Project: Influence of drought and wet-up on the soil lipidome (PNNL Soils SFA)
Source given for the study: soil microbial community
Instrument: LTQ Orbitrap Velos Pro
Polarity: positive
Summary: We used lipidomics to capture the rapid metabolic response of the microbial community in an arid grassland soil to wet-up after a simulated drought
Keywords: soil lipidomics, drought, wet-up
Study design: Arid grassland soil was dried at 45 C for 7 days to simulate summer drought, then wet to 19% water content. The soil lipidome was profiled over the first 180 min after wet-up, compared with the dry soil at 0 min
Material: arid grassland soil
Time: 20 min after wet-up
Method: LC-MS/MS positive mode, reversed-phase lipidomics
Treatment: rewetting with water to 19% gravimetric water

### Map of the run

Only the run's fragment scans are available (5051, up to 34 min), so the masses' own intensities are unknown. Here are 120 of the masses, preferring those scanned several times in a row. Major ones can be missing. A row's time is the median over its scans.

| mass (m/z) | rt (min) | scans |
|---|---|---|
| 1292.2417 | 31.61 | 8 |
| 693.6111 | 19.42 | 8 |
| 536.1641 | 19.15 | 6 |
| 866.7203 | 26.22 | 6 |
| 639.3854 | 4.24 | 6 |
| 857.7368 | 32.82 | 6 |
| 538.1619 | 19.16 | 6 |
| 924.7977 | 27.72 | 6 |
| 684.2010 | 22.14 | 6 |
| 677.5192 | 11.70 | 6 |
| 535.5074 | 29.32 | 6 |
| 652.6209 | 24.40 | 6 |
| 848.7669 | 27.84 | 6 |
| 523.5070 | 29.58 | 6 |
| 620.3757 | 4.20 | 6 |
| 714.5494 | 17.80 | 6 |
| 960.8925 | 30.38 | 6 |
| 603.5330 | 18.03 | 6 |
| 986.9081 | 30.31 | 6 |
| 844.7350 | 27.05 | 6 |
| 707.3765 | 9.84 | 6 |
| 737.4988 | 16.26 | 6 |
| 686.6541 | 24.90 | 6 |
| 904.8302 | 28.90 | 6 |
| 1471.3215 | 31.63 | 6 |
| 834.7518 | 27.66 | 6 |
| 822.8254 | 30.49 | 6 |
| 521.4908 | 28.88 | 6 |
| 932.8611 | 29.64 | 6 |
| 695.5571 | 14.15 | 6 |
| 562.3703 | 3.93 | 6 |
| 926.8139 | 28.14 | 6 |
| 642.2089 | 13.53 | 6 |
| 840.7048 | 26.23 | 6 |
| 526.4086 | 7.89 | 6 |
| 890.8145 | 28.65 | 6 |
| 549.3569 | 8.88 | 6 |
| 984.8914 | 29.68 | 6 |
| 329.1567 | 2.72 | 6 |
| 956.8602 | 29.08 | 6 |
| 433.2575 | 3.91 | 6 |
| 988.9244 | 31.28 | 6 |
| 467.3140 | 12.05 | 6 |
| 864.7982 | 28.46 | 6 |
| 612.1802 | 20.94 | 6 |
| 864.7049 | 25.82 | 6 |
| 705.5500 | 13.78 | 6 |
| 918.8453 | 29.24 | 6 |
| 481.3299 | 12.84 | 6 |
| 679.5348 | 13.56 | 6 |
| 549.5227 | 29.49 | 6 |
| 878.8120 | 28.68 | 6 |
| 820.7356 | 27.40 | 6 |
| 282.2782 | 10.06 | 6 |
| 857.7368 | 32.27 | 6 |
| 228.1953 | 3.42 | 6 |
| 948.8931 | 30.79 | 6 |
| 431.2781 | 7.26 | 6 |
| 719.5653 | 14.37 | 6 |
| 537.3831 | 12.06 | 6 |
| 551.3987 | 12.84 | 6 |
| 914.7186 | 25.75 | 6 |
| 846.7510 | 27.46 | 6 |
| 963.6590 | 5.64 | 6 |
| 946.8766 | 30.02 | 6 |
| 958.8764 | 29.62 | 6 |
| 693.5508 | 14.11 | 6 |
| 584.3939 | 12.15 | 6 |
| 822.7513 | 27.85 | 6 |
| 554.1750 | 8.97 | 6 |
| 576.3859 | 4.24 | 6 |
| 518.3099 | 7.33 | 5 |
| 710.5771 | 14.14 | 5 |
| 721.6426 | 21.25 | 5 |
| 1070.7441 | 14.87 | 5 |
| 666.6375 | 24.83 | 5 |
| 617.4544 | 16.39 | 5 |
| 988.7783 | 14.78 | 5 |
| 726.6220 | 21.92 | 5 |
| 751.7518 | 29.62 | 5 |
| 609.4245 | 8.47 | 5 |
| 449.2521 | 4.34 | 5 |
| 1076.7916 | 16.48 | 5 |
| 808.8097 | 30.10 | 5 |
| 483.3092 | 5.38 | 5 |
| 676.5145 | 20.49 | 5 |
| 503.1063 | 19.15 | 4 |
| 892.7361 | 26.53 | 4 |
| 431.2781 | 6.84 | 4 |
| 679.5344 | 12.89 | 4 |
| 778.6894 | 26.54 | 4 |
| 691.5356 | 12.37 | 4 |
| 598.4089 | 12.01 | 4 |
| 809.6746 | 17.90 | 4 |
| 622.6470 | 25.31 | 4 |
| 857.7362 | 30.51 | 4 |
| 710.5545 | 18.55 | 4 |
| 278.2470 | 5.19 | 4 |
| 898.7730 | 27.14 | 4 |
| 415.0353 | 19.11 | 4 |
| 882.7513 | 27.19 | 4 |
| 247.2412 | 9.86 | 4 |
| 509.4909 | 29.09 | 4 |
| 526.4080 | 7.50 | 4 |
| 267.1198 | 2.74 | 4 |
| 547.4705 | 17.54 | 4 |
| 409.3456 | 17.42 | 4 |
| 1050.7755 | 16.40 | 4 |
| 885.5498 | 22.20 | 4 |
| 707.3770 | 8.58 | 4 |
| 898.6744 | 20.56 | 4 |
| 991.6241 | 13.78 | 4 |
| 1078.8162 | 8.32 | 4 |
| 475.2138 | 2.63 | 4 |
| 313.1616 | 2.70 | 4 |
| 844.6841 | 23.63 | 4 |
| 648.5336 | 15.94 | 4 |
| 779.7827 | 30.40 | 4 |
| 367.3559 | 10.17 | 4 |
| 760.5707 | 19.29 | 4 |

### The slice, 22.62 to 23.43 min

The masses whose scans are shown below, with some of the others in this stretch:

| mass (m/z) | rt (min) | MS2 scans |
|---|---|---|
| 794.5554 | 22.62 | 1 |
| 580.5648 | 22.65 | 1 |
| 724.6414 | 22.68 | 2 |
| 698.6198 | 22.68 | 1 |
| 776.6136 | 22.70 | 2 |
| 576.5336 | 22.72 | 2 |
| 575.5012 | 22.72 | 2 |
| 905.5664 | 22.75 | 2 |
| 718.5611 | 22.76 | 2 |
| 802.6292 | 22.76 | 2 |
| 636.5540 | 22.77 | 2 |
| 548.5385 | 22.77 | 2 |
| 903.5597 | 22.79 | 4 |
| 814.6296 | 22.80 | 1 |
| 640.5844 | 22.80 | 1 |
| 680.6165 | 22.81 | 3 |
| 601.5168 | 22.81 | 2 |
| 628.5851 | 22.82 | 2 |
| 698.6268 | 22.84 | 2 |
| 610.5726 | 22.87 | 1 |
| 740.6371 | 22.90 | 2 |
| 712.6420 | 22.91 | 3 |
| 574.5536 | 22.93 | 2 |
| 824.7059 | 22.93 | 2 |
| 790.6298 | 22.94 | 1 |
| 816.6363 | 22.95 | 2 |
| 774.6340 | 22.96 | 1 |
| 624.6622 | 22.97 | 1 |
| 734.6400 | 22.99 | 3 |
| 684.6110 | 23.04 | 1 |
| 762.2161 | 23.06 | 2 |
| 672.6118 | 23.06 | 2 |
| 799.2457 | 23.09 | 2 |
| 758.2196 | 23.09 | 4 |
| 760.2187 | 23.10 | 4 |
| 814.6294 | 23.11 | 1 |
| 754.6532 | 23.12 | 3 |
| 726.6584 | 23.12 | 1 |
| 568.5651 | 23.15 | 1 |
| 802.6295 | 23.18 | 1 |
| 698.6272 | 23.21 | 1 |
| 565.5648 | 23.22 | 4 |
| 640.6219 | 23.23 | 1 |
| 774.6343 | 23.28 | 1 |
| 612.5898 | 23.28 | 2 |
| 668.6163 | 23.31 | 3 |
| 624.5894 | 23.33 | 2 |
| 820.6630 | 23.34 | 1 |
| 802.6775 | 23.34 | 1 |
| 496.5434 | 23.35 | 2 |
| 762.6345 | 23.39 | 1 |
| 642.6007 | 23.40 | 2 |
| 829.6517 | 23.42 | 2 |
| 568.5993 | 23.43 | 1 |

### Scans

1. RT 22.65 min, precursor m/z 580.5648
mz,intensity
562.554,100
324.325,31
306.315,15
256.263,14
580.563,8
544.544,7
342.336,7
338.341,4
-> Tentatively the lipid Cer 37:1;O2 (C37H73NO3, [M+H]+).
Annotated peaks: 256.263 C16H34NO+; 306.315 C21H40N+; 324.325 C21H42NO+; 342.336 C21H44NO2+; 544.544 C37H70NO+ loss of 2 H2O; 562.554 C37H72NO2+ loss of H2O; 580.563 C37H74NO3+ precursor

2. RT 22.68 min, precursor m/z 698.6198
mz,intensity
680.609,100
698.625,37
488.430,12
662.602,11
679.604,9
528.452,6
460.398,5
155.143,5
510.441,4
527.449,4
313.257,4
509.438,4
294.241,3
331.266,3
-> Likely inorganic or metal-containing ion. This scan alone may not settle the call.

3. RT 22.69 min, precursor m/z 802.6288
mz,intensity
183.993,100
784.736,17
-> Tentative composition C45H89NO8P+. This scan alone may not settle the call.

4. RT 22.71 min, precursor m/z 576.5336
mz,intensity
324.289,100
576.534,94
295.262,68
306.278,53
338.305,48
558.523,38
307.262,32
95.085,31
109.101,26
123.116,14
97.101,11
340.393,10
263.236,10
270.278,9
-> Tentative composition C37H70NO3+.
Annotated peaks: 95.085 C7H11+; 97.101 C7H13+; 109.101 C8H13+; 123.116 C9H15+; 263.236 C18H31O+; 270.278 C17H36NO+; 295.262 C19H35O2+; 306.278 C20H36NO+; 307.262 C20H35O2+; 324.289 C20H38NO2+; 338.305 C21H40NO2+; 340.393 C23H50N+; 558.523 C37H68NO2+ loss of H2O; 576.534 C37H70NO3+ precursor

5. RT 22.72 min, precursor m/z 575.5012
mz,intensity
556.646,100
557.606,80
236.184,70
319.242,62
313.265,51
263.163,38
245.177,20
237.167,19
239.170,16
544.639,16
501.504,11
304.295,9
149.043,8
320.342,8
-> The ion is C37H67O4+. This scan alone may not settle the call. Some main peaks are unassigned, so the spectrum may be mixed.

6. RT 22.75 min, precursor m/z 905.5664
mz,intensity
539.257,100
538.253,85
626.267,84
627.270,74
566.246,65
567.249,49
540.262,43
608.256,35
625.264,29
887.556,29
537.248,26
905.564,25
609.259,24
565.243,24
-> [M+H]+ of C55H74N4O7; a weak lead is C=Cc1c(C)c2cc3nc(c4c5nc(cc6[nH]c(cc1[nH]2)c(C)c6CC)C(C)=C5C(=O)OC4(O)C(=O)OC)C(CCC(=O)OCC=C(C)CCCC(C)CCCC(C)CCCC(C)C)C3C or something close to it. The selected precursor is its M+2 isotope peak.

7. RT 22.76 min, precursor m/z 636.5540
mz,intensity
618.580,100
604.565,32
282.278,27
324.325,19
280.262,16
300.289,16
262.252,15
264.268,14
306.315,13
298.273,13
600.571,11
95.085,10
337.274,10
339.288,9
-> The ion is C39H74NO5+. Class: Glycerolipids.
Annotated peaks: 95.085 C7H11+; 262.252 C18H32N+; 264.268 C18H34N+; 280.262 C18H34NO+; 282.278 C18H36NO+; 298.273 C18H36NO2+; 300.289 C18H38NO2+; 306.315 C21H40N+; 324.325 C21H42NO+; 337.274 C21H37O3+; 339.288 C21H39O3+

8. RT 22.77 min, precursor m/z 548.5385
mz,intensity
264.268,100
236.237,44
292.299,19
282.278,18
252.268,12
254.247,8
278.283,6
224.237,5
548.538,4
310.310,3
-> Level 3: Cer 36:1;O2 | C36H71NO3 | [M+H-H2O]+.
Annotated peaks: 224.237 C15H30N+; 236.237 C16H30N+; 252.268 C17H34N+; 254.247 C16H32NO+; 264.268 C18H34N+; 278.283 C19H36N+; 282.278 C18H36NO+; 292.299 C20H38N+; 548.538 C36H70NO2+ precursor

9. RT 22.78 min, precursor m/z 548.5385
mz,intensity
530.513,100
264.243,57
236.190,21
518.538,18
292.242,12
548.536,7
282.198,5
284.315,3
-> Tentative composition C36H70NO2+. This scan alone may not settle the call. Some main peaks are unassigned, so the spectrum may be mixed.

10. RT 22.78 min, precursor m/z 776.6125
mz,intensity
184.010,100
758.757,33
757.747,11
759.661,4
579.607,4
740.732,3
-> Tentative composition C43H87NO8P+. This scan alone may not settle the call.

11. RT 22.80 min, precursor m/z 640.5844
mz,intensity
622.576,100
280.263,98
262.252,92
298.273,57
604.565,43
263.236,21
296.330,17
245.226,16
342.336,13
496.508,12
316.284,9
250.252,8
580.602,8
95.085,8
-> Tentatively the lipid Cer 39:1;O4 (C39H77NO5, [M+H]+).
Annotated peaks: 95.085 C7H11+; 245.226 C18H29+; 250.252 C17H32N+; 262.252 C18H32N+; 263.236 C18H31O+; 280.263 C18H34NO+; 296.330 C20H42N+; 298.273 C18H36NO2+; 316.284 C18H38NO3+; 342.336 C21H44NO2+; 496.508 C32H66NO2+; 604.565 C39H74NO3+ loss of 2 H2O; 622.576 C39H76NO4+ loss of H2O

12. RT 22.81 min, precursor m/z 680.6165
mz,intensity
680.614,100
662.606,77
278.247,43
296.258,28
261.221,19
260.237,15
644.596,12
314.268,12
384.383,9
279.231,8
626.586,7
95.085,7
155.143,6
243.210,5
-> The ion is C42H82NO5+.
Annotated peaks: 95.085 C7H11+; 155.143 C10H19O+; 243.210 C18H27+; 260.237 C18H30N+; 261.221 C18H29O+; 278.247 C18H32NO+; 279.231 C18H31O2+; 296.258 C18H34NO2+; 314.268 C18H36NO3+; 384.383 C24H50NO2+; 626.586 C42H76NO2+ loss of 3 H2O; 644.596 C42H78NO3+ loss of 2 H2O; 662.606 C42H80NO4+ loss of H2O; 680.614 C42H82NO5+ precursor

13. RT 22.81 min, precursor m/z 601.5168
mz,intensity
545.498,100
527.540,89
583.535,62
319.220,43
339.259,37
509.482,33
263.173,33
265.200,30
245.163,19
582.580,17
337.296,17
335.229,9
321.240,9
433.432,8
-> Tentative composition C39H69O4+. This scan alone may not settle the call. Some main peaks are unassigned, so the spectrum may be mixed.

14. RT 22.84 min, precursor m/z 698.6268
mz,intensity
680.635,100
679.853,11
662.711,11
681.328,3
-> The ion is C42H84NO6+. This scan alone may not settle the call. Some main peaks are unassigned, so the spectrum may be mixed.

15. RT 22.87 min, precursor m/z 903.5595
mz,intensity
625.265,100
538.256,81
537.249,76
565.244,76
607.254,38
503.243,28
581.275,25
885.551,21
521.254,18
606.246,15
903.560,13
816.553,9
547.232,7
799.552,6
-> [M+H]+ of C55H74N4O7; a weak lead is C=Cc1c(C)c2cc3nc(c4c5nc(cc6[nH]c(cc1[nH]2)c(C)c6CC)C(C)=C5C(=O)OC4(O)C(=O)OC)C(CCC(=O)OCC=C(C)CCCC(C)CCCC(C)CCCC(C)C)C3C or something close to it. Class: Tetrapyrroles and derivatives.
Annotated peaks: 537.249 C32H33N4O4+; 538.256 C34H36NO5+; 547.232 C33H31N4O4+; 565.244 C33H33N4O5+; 581.275 C34H37N4O5+; 606.246 C37H36NO7+; 607.254 C35H35N4O6+; 625.265 C35H37N4O7+; 799.552 C52H71N4O3+; 816.553 C54H74NO5+ loss of CHN3O2; 885.551 C55H73N4O6+ loss of H2O; 903.560 C55H75N4O7+ precursor

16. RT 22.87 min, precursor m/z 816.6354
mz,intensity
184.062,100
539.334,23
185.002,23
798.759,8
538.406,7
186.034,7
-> Tentative composition C46H89NO8P+. The selected precursor is its M+2 isotope peak.

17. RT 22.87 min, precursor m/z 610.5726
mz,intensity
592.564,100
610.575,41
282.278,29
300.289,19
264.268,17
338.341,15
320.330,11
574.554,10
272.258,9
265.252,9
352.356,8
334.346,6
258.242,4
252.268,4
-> Tentative composition C38H76NO4+.
Annotated peaks: 252.268 C17H34N+; 258.242 C15H32NO2+; 264.268 C18H34N+; 265.252 C18H33O+; 272.258 C16H34NO2+; 282.278 C18H36NO+; 300.289 C18H38NO2+; 320.330 C22H42N+; 334.346 C23H44N+; 338.341 C22H44NO+; 352.356 C23H46NO+; 574.554 C38H72NO2+ loss of 2 H2O; 592.564 C38H74NO3+ loss of H2O; 610.575 C38H76NO4+ precursor

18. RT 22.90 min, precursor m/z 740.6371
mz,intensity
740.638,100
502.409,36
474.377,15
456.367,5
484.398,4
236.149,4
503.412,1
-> DGTS or DGTA betaine lipid; DGTS 34:0; C44H85NO7; [M+H]+. Sum composition; the individual chains are not resolved.
Annotated peaks: 236.149 C10H22NO5+; 456.367 C26H50NO5+; 474.377 C26H52NO6+; 484.398 C28H54NO5+; 502.409 C28H56NO6+; 740.638 C44H86NO7+ precursor

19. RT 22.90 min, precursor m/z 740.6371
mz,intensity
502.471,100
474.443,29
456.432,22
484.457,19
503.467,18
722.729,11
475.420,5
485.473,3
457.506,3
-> The ion is C44H86NO7+. This scan alone may not settle the call.

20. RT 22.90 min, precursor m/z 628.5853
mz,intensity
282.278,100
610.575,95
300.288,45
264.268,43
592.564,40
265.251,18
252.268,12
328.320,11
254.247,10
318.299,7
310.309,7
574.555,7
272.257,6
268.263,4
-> C38H78NO5+; most likely C38H77NO5 as [M+H]+. No structure assigned.
Annotated peaks: 252.268 C17H34N+; 254.247 C16H32NO+; 264.268 C18H34N+; 265.251 C18H33O+; 268.263 C17H34NO+; 272.257 C16H34NO2+; 282.278 C18H36NO+; 300.288 C18H38NO2+; 310.309 C20H40NO+; 318.299 C18H40NO3+; 328.320 C20H42NO2+; 574.555 C38H72NO2+ loss of 3 H2O; 592.564 C38H74NO3+ loss of 2 H2O; 610.575 C38H76NO4+ loss of H2O

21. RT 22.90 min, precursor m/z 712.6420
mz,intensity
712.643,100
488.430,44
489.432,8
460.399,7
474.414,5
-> Tentative composition C43H86NO6+.
Annotated peaks: 460.399 C26H54NO5+; 474.414 C27H56NO5+; 488.430 C28H58NO5+; 712.643 C43H86NO6+ precursor

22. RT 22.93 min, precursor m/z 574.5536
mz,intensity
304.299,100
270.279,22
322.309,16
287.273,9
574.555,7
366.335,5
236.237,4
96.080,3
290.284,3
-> The ion is C38H72NO2+.
Annotated peaks: 270.279 C17H36NO+; 287.273 C21H35+; 304.299 C21H38N+; 322.309 C21H40NO+; 366.335 C23H44NO2+; 574.555 C38H72NO2+ precursor

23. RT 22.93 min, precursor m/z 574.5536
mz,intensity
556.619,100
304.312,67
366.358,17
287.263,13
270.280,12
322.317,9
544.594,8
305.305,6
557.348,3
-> The ion is C38H72NO2+. This scan alone may not settle the call. Some main peaks are unassigned, so the spectrum may be mixed.

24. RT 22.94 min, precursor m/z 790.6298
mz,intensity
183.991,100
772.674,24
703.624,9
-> The ion is C44H89NO8P+. Class: Glycerophospholipids.
Annotated peaks: 183.991 C7H5O4P+•

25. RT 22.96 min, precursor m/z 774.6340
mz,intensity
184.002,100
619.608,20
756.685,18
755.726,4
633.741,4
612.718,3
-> Tentative composition C44H89NO7P+. This scan alone may not settle the call.

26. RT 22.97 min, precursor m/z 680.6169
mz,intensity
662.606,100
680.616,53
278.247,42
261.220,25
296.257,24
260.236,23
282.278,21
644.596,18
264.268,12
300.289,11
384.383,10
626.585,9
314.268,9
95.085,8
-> C42H82NO5+; most likely C42H81NO5 as [M+H]+. No structure assigned.
Annotated peaks: 95.085 C7H11+; 260.236 C18H30N+; 261.220 C18H29O+; 264.268 C18H34N+; 278.247 C18H32NO+; 282.278 C18H36NO+; 296.257 C18H34NO2+; 300.289 C18H38NO2+; 314.268 C18H36NO3+; 384.383 C24H50NO2+; 626.585 C42H76NO2+ loss of 3 H2O; 644.596 C42H78NO3+ loss of 2 H2O; 662.606 C42H80NO4+ loss of H2O; 680.616 C42H82NO5+ precursor

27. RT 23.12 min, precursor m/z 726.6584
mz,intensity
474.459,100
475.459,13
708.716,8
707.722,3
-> Tentative composition C44H88NO6+. This scan alone may not settle the call. Some main peaks are unassigned, so the spectrum may be mixed.

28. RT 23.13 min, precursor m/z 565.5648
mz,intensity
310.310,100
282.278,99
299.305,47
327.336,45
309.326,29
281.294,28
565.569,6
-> Likely N-[2-(hexadecanoylamino)ethyl]octadecanamide, CCCCCCCCCCCCCCCCCC(=O)NCCNC(=O)CCCCCCCCCCCCCCC or a close isomer (C36H72N2O2, [M+H]+). Class: Fatty Acyls.
Annotated peaks: 281.294 C18H37N2+; 282.278 C18H36NO+; 299.305 C18H39N2O+; 309.326 C20H41N2+; 310.310 C20H40NO+; 327.336 C20H43N2O+; 565.569 C36H73N2O2+ precursor

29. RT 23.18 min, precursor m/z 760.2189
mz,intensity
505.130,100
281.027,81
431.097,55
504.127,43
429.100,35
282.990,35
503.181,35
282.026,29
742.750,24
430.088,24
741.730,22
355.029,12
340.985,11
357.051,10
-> Likely siloxane background ion. This scan alone may not settle the call.

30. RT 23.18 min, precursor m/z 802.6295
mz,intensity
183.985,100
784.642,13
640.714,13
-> Tentative composition C45H89NO8P+. Some main peaks are unassigned, so the spectrum may be mixed.

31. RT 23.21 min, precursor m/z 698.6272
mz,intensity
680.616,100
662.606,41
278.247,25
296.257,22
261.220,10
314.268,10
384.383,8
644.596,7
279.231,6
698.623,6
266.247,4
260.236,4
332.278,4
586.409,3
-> C42H84NO6+; most likely C42H83NO6 as [M+H]+. No structure assigned.
Annotated peaks: 261.220 C18H29O+; 278.247 C18H32NO+; 279.231 C18H31O2+; 296.257 C18H34NO2+; 314.268 C18H36NO3+; 384.383 C24H50NO2+; 644.596 C42H78NO3+ loss of 3 H2O; 662.606 C42H80NO4+ loss of 2 H2O; 680.616 C42H82NO5+ loss of H2O; 698.623 C42H84NO6+ precursor

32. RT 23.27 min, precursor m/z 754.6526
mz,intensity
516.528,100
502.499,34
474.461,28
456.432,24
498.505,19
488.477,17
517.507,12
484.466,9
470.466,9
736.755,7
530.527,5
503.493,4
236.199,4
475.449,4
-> The ion is C45H88NO7+. This scan alone may not settle the call.

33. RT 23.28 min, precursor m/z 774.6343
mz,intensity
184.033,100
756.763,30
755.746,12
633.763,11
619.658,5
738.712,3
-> Tentative composition C44H89NO7P+. This scan alone may not settle the call.

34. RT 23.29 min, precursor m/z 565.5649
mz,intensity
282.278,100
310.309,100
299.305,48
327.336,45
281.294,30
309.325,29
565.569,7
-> Likely N-[2-(hexadecanoylamino)ethyl]octadecanamide, CCCCCCCCCCCCCCCCCC(=O)NCCNC(=O)CCCCCCCCCCCCCCC or a close isomer (C36H72N2O2, [M+H]+). Class: Fatty Acyls.
Annotated peaks: 281.294 C18H37N2+; 282.278 C18H36NO+; 299.305 C18H39N2O+; 309.325 C20H41N2+; 310.309 C20H40NO+; 327.336 C20H43N2O+; 565.569 C36H73N2O2+ precursor

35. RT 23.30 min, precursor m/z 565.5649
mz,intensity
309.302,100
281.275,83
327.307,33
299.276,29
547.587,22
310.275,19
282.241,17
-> Tentative composition C36H73N2O2+. This scan alone may not settle the call.

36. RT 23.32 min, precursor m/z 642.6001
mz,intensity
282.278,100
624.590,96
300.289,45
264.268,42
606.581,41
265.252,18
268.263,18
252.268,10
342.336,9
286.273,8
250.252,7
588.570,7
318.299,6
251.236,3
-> Lipid Cer 39:0;O4 (C39H79NO5, [M+H]+); chains and positions are not fixed.
Annotated peaks: 250.252 C17H32N+; 252.268 C17H34N+; 264.268 C18H34N+; 265.252 C18H33O+; 268.263 C17H34NO+; 282.278 C18H36NO+; 286.273 C17H36NO2+; 300.289 C18H38NO2+; 318.299 C18H40NO3+; 342.336 C21H44NO2+; 588.570 C39H74NO2+ loss of 3 H2O; 606.581 C39H76NO3+ loss of 2 H2O; 624.590 C39H78NO4+ loss of H2O

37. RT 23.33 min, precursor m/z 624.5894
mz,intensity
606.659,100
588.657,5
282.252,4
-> Appears at about the same time as scan 36, and together they fit one molecule, C39H79NO5, as [M+H]+ there and [M+H-H2O]+ here. So this ion is probably C39H78NO4+.

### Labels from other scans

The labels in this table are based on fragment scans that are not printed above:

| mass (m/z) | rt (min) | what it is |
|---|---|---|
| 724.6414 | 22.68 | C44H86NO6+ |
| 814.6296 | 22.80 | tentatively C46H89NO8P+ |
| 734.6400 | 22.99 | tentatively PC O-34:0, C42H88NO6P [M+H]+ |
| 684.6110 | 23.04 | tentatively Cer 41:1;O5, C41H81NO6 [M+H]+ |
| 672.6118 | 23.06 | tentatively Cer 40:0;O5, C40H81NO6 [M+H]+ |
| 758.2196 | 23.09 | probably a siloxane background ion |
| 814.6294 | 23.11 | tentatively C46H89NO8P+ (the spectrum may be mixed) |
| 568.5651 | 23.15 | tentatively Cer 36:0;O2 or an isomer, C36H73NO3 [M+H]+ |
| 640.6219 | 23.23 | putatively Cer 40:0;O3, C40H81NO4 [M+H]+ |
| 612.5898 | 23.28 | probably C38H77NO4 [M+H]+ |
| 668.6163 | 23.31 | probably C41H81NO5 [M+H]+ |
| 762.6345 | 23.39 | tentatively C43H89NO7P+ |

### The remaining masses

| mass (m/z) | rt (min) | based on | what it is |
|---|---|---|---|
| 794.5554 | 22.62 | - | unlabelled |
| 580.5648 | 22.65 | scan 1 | tentatively Cer 37:1;O2, C37H73NO3 [M+H]+ |
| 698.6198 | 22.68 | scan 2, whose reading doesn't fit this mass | unlabelled |
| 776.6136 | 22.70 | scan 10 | tentatively C43H87NO8P+ |
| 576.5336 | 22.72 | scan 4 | tentatively C37H70NO3+ |
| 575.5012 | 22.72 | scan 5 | probably C37H67O4+ (the spectrum may be mixed) |
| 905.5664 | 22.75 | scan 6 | perhaps an isotope peak of C55H75N4O7+ |
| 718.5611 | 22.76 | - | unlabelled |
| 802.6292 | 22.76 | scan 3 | tentatively C45H89NO8P+ |
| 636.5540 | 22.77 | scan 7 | C39H74NO5+ |
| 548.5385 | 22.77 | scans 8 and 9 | Cer 36:1;O2, C36H71NO3 [M+H-H2O]+ |
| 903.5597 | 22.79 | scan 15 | tentatively C=Cc1c(C)c2cc3nc(c4c5nc(cc6[nH]c(cc1[nH]2)c(C)c6CC)C(C)=C5C(=O)OC4(O)C(=O)OC)C(CCC(=O)OCC=C(C)CCCC(C)CCCC(C)CCCC(C)C)C3C or an isomer, C55H74N4O7 [M+H]+ |
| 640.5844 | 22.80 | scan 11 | tentatively Cer 39:1;O4, C39H77NO5 [M+H]+ |
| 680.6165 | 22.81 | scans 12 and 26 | probably C42H81NO5 [M+H]+ |
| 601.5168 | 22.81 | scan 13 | tentatively C39H69O4+ (the spectrum may be mixed) |
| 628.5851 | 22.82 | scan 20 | probably C38H77NO5 [M+H]+ |
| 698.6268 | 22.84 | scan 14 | probably C42H84NO6+ (the spectrum may be mixed) |
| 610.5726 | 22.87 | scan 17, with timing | probably [M+H-H2O]+ of the molecule that gives 628.5851 (C38H77NO5) |
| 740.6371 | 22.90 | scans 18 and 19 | DGTS 34:0, C44H85NO7 [M+H]+ |
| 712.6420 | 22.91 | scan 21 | tentatively C43H86NO6+ |
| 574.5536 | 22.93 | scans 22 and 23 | C38H72NO2+ |
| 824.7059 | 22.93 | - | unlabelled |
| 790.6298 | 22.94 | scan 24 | C44H89NO8P+ |
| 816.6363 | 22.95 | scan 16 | perhaps an isotope peak of C46H89NO8P+ |
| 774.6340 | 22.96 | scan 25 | tentatively C44H89NO7P+ |
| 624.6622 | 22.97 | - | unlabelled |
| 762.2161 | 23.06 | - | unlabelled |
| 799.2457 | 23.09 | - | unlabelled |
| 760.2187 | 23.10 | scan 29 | probably a siloxane background ion |
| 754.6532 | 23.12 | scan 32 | probably C45H88NO7+ |
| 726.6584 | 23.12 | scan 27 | tentatively C44H88NO6+ (the spectrum may be mixed) |
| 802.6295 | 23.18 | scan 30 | tentatively C45H89NO8P+ (the spectrum may be mixed) |
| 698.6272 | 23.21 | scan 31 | probably C42H83NO6 [M+H]+ |
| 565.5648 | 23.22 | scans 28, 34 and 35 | likely N-[2-(hexadecanoylamino)ethyl]octadecanamide or an isomer, C36H72N2O2 [M+H]+, usually a lab contaminant |
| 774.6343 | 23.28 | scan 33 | tentatively C44H89NO7P+ |
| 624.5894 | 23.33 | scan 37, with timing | probably [M+H-H2O]+ of the molecule that gives 642.6007 (Cer 39:0;O4) |
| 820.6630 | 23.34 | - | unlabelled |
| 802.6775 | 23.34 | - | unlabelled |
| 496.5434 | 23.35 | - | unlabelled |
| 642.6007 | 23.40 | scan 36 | Cer 39:0;O4, C39H79NO5 [M+H]+ |
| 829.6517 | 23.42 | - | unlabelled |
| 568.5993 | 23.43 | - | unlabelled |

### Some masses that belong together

- At 22.82 min, 2 masses probably come from one molecule, C38H77NO5: 628.5851 [M+H]+ and 610.5726 [M+H-H2O]+.
- At 23.40 min, 2 masses probably come from one molecule, Cer 39:0;O4 (C39H79NO5): 642.6007 [M+H]+ and 624.5894 [M+H-H2O]+.